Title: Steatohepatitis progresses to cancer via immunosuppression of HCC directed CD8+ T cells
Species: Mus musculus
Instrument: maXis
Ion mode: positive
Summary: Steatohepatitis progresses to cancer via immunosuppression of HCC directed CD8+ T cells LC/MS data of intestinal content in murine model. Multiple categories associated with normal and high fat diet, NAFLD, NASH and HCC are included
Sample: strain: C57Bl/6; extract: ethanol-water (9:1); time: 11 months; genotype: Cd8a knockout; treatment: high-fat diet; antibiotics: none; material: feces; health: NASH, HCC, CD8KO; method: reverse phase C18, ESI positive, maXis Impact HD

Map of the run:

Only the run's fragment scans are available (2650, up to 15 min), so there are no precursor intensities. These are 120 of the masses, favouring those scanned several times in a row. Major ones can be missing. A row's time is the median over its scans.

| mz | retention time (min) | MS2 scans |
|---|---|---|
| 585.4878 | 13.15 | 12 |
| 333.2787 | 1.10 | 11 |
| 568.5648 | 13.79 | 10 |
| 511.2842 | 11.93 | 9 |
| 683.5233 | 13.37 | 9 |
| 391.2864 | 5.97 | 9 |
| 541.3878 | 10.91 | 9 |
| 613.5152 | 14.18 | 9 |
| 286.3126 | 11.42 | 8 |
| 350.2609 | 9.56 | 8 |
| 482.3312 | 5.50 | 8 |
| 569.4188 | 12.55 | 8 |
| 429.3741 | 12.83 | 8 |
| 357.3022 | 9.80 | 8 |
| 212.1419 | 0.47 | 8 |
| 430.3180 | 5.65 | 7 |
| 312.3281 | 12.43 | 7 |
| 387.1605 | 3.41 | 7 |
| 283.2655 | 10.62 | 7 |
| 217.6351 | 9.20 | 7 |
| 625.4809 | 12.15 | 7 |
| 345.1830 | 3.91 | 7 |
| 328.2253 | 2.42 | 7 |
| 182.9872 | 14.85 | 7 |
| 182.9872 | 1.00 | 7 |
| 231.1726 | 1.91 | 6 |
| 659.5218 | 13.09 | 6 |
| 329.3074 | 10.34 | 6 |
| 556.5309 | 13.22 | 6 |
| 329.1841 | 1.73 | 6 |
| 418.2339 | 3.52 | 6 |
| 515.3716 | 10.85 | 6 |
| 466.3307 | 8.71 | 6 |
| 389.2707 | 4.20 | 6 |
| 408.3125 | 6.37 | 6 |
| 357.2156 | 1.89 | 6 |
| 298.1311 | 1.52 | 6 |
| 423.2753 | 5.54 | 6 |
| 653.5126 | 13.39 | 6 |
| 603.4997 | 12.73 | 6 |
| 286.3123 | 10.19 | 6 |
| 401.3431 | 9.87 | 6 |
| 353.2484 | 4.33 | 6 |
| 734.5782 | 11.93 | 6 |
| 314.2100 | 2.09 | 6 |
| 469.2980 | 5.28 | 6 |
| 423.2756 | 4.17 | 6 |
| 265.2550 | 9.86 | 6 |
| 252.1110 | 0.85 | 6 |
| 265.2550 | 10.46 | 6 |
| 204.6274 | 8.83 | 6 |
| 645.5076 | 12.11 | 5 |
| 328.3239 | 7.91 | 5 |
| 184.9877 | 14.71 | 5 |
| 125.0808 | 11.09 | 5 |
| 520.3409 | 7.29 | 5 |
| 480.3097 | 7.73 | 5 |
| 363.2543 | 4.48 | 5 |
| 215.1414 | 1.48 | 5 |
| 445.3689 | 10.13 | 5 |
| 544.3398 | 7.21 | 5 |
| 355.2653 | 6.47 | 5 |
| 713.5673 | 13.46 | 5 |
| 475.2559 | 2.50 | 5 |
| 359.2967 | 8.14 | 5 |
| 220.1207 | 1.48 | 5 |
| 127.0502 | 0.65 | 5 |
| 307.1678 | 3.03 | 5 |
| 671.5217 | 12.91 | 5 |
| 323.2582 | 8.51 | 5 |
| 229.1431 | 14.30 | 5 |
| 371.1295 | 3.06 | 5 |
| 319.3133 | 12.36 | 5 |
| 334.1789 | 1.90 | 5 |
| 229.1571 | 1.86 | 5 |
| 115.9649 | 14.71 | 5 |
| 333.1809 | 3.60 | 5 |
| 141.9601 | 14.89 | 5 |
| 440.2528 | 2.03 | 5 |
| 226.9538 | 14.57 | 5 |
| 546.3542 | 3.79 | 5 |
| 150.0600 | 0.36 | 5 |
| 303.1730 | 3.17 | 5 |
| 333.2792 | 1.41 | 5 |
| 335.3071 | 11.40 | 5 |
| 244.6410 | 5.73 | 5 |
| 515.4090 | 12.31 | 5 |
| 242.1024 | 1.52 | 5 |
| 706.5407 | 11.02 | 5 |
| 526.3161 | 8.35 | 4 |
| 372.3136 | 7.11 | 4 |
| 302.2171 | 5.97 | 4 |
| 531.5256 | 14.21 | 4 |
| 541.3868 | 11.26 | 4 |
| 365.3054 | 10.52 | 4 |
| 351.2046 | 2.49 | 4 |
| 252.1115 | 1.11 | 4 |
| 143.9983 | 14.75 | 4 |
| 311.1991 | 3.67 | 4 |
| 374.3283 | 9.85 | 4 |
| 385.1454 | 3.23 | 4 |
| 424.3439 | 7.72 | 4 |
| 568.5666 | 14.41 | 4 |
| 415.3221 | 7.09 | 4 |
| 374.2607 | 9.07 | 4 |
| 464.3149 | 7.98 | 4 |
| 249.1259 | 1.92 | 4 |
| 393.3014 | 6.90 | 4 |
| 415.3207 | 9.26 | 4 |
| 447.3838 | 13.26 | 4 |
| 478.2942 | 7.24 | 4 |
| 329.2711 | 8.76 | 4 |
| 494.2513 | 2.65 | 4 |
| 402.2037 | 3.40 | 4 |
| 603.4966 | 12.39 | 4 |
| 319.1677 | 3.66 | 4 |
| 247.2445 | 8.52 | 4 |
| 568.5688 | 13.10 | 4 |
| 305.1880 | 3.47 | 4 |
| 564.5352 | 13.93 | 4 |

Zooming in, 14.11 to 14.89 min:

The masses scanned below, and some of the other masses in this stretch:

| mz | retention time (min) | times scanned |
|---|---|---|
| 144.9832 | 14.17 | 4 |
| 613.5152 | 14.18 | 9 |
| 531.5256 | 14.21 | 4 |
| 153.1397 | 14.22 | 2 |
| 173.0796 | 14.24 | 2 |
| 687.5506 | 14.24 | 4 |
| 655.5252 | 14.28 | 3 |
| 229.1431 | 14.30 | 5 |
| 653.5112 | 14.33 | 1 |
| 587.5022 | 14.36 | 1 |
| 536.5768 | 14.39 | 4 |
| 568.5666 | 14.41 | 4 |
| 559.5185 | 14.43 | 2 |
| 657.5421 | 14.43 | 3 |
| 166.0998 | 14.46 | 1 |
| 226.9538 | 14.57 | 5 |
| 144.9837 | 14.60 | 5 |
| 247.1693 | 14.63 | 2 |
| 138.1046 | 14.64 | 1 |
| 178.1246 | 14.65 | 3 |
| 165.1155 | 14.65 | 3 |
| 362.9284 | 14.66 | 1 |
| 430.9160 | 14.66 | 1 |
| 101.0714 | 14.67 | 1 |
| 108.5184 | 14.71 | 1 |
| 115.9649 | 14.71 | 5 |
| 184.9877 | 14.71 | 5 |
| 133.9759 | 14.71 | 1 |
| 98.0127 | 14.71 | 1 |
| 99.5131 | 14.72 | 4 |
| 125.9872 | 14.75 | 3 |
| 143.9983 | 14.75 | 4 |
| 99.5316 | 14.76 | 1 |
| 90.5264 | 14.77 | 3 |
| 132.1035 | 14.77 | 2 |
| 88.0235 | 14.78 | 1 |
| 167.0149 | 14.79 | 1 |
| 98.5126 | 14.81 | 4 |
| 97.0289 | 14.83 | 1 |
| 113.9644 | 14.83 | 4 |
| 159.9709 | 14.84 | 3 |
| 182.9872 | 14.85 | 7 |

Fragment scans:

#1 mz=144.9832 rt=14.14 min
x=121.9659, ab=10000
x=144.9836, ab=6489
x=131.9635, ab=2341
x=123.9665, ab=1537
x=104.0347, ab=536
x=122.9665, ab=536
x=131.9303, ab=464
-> Ion formula probably C5H2N2NaS+. This scan alone may not settle the call. Some main peaks are unassigned, so the spectrum may be mixed.

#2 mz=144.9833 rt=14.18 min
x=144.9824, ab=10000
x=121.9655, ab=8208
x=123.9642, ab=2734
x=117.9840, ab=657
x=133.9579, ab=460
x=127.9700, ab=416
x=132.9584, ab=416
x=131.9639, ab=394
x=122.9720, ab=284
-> Reads as inorganic or metal-containing ion. (p = 0.80)

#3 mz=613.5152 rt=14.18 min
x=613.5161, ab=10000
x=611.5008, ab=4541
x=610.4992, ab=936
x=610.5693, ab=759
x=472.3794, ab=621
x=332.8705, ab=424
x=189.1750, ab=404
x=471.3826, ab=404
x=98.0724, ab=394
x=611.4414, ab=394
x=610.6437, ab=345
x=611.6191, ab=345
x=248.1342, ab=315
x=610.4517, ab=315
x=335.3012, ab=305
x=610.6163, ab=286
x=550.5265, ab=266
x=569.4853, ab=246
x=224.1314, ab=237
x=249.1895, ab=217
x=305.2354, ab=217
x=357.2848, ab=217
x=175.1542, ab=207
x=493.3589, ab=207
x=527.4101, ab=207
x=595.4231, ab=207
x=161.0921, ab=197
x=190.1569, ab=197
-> Ion formula probably C40H69O4+. This scan alone may not settle the call.

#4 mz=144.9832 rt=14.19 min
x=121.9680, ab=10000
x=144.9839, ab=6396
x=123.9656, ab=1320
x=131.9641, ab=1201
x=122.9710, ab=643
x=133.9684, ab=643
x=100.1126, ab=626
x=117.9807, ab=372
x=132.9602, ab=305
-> Reads as inorganic or metal-containing ion. (p = 0.80)

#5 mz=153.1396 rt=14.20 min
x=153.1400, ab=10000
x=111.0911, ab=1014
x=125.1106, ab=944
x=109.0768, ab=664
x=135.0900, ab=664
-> Peaks explained: 111.0911 C6H11N2+, 109.0768 C6H9N2+. Composition C9H17N2+; not identified further. (p = 1.00)

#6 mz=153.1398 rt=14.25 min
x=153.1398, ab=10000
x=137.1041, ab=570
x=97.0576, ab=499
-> Ion formula probably C9H17N2+. This scan alone may not settle the call.

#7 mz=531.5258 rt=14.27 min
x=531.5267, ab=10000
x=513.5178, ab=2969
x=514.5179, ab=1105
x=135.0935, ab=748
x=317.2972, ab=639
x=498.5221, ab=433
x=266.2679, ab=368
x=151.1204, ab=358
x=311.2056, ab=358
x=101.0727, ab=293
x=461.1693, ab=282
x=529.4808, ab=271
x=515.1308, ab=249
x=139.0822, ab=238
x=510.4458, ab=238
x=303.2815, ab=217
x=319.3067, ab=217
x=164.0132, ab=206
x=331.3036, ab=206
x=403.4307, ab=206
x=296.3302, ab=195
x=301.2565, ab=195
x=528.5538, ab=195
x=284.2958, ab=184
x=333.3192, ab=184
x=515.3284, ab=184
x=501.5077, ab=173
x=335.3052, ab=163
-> Precursor loses H2O to 513.5178. By mass alone: 101.0727 C4H9N2O+.

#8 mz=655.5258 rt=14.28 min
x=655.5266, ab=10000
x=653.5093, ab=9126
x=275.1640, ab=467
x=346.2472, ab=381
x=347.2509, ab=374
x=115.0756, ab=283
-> Ion formula probably C40H72NaO5+. This scan alone may not settle the call.

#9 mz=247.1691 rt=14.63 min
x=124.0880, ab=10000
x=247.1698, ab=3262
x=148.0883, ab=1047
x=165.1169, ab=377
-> Assigned product ions: 148.0883 C8H10N3+, 124.0880 C6H10N3+. Ion formula probably C12H19N6+. (p = 0.74)

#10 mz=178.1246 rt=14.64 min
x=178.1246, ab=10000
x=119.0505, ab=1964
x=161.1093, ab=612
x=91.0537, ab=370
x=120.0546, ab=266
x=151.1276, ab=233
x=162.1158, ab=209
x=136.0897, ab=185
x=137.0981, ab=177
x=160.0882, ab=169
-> Precursor loses C3H9N to 119.0505. Assigned product ions: 137.0981 C9H13O+, 119.0505 C8H7O+, 91.0537 C7H7+. Ion formula probably C11H16NO+. (p = 0.82)

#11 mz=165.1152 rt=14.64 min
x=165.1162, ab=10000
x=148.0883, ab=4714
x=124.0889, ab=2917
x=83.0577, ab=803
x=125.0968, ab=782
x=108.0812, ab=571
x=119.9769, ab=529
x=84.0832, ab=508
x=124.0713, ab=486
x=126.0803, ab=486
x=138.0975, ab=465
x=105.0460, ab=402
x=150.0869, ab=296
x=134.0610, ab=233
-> Precursor loses NH3 to 148.0883. Ion formula probably C8H13N4+. This scan alone may not settle the call. (p = 0.89)

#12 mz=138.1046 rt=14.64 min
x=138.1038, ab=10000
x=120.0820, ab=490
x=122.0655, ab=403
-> Ion formula probably C7H12N3+. This scan alone may not settle the call.

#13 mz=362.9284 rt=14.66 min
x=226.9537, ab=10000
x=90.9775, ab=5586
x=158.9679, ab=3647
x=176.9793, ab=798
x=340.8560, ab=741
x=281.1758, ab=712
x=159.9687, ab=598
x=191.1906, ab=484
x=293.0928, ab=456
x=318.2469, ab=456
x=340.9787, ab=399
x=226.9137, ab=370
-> Reads as salt cluster ion. (p = 0.80)

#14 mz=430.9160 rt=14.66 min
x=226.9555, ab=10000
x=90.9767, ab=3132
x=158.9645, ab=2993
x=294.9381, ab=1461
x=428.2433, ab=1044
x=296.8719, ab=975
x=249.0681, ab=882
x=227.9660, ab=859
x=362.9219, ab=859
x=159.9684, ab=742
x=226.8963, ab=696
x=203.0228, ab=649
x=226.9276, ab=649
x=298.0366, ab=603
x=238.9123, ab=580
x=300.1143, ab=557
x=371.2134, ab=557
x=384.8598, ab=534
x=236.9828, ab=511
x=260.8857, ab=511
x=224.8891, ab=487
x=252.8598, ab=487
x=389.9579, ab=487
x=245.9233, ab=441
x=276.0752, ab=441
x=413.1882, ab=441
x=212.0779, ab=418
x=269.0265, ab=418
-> Reads as salt cluster ion. This scan alone may not settle the call. (p = 0.64)

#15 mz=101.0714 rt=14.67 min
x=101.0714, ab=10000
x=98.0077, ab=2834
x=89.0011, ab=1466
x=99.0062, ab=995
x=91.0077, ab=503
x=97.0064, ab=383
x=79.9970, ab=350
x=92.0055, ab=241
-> Composition C4H9N2O+; not identified further. This scan alone may not settle the call.

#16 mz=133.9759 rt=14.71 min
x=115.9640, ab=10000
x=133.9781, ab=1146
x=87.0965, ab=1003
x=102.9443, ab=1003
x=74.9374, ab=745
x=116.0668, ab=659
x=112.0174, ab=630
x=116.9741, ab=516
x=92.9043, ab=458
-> Reads as inorganic or metal-containing ion. (p = 0.80)

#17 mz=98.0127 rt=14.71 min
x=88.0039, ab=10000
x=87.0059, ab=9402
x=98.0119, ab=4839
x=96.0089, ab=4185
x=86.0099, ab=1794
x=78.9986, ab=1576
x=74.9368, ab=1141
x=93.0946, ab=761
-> Ion formula probably C2H3F2O2+. What was isolated is the M+1 isotope of that ion.

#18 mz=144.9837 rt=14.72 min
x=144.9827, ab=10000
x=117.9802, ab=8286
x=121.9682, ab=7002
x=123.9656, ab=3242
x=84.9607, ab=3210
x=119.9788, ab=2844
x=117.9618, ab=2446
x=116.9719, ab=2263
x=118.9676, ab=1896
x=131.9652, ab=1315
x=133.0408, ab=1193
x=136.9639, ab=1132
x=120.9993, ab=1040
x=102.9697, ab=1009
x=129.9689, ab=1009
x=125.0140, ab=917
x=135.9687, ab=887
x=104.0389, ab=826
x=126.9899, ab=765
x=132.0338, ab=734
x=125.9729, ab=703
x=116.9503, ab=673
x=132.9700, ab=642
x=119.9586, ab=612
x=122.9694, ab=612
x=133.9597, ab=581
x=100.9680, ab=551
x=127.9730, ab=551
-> Reads as inorganic or metal-containing ion. (p = 0.80)

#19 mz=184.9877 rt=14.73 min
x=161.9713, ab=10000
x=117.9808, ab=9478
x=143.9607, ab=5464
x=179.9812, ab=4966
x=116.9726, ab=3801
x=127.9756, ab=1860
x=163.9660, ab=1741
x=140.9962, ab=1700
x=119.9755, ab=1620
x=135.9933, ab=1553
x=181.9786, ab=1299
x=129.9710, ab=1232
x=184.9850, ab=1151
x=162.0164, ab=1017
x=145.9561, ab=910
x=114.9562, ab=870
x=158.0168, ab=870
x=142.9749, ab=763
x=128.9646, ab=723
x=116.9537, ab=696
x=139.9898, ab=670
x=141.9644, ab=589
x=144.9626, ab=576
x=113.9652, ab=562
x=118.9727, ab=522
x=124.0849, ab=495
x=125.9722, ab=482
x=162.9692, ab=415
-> Reads as inorganic or metal-containing ion. (p = 0.80)

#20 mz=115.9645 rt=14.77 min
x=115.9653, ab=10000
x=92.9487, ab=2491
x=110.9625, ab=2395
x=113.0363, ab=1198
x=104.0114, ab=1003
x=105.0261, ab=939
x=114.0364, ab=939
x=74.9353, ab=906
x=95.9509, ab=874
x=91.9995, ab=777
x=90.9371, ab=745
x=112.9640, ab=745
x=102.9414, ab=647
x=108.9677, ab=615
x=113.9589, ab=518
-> Reads as inorganic or metal-containing ion. This scan alone may not settle the call. (p = 0.77)

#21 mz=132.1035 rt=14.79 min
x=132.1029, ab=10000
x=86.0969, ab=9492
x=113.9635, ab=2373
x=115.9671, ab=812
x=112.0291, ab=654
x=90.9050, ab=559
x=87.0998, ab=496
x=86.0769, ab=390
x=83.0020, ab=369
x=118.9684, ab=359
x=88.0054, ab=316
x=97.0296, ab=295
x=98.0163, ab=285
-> Likely formula C6H13NO2 ([M+H]+, ion C6H14NO2+). (p = 0.78). Class: Carboxylic acids and derivatives. This scan alone may not settle the call.
Possible structures for C6H13NO2 [M+H]+ (probability): Leucine, CC(C)CC(N)C(=O)O, p=0.08 | Isoleucine, CCC(C)C(N)C(=O)O, p=0.03 | none of these, p=0.89

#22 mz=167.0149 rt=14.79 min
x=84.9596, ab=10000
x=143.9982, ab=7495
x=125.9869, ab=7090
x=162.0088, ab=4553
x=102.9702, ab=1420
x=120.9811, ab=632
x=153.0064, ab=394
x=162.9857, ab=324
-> Reads as manganese adduct ion (MnC6H10NO+). (p = 0.63)

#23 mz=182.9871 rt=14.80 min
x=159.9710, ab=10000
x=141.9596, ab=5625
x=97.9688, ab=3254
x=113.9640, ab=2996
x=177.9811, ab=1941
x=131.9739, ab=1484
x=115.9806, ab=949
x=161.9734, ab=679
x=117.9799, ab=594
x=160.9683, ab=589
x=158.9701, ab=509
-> Reads as inorganic or metal-containing ion. (p = 0.80)

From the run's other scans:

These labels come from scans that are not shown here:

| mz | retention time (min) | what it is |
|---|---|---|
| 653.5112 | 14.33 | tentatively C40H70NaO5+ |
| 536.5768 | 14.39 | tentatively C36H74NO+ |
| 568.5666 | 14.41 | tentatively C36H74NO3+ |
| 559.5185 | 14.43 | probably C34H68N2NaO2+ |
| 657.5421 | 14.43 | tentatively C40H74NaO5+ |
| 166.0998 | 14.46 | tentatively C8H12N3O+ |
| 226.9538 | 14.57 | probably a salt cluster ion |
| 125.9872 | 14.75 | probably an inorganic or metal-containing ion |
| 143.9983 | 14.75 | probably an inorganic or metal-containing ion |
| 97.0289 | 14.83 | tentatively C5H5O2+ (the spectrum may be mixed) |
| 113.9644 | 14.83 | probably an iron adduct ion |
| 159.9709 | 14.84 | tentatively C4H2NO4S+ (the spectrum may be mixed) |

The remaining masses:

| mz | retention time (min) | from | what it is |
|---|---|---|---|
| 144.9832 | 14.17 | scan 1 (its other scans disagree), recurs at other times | tentatively C5H2N2NaS+ (the spectrum may be mixed) (perhaps background, or a peak's tail) |
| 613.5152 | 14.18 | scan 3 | tentatively C40H69O4+ |
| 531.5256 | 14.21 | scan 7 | no label |
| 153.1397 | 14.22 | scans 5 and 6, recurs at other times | C9H17N2+ (perhaps background, or a peak's tail) |
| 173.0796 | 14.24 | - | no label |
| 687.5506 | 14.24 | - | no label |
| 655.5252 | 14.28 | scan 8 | tentatively C40H72NaO5+ |
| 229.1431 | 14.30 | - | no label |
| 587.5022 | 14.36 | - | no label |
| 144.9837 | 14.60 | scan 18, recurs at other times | probably an inorganic or metal-containing ion (perhaps background, or a peak's tail) |
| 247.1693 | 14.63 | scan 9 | tentatively C12H19N6+ |
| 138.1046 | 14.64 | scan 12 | tentatively C7H12N3+ |
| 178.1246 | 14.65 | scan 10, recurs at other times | tentatively C11H16NO+ (perhaps background, or a peak's tail) |
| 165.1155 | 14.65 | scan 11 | tentatively C8H13N4+ |
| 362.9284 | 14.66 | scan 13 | probably a salt cluster ion |
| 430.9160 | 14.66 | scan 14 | probably a salt cluster ion |
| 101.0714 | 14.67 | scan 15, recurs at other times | probably C4H9N2O+ (perhaps background, or a peak's tail) |
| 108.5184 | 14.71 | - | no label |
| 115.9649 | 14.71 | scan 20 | probably an inorganic or metal-containing ion |
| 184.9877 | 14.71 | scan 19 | probably an inorganic or metal-containing ion |
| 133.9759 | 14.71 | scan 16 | probably an inorganic or metal-containing ion |
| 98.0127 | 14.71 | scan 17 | perhaps an isotope peak of C2H3F2O2+ |
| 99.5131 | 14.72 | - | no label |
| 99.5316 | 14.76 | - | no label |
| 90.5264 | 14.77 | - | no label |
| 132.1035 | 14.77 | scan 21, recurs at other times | probably C6H13NO2 [M+H]+ (perhaps background, or a peak's tail) |
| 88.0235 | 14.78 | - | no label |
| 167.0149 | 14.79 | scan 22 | probably a manganese adduct ion |
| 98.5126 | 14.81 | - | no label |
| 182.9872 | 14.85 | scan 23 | probably an inorganic or metal-containing ion |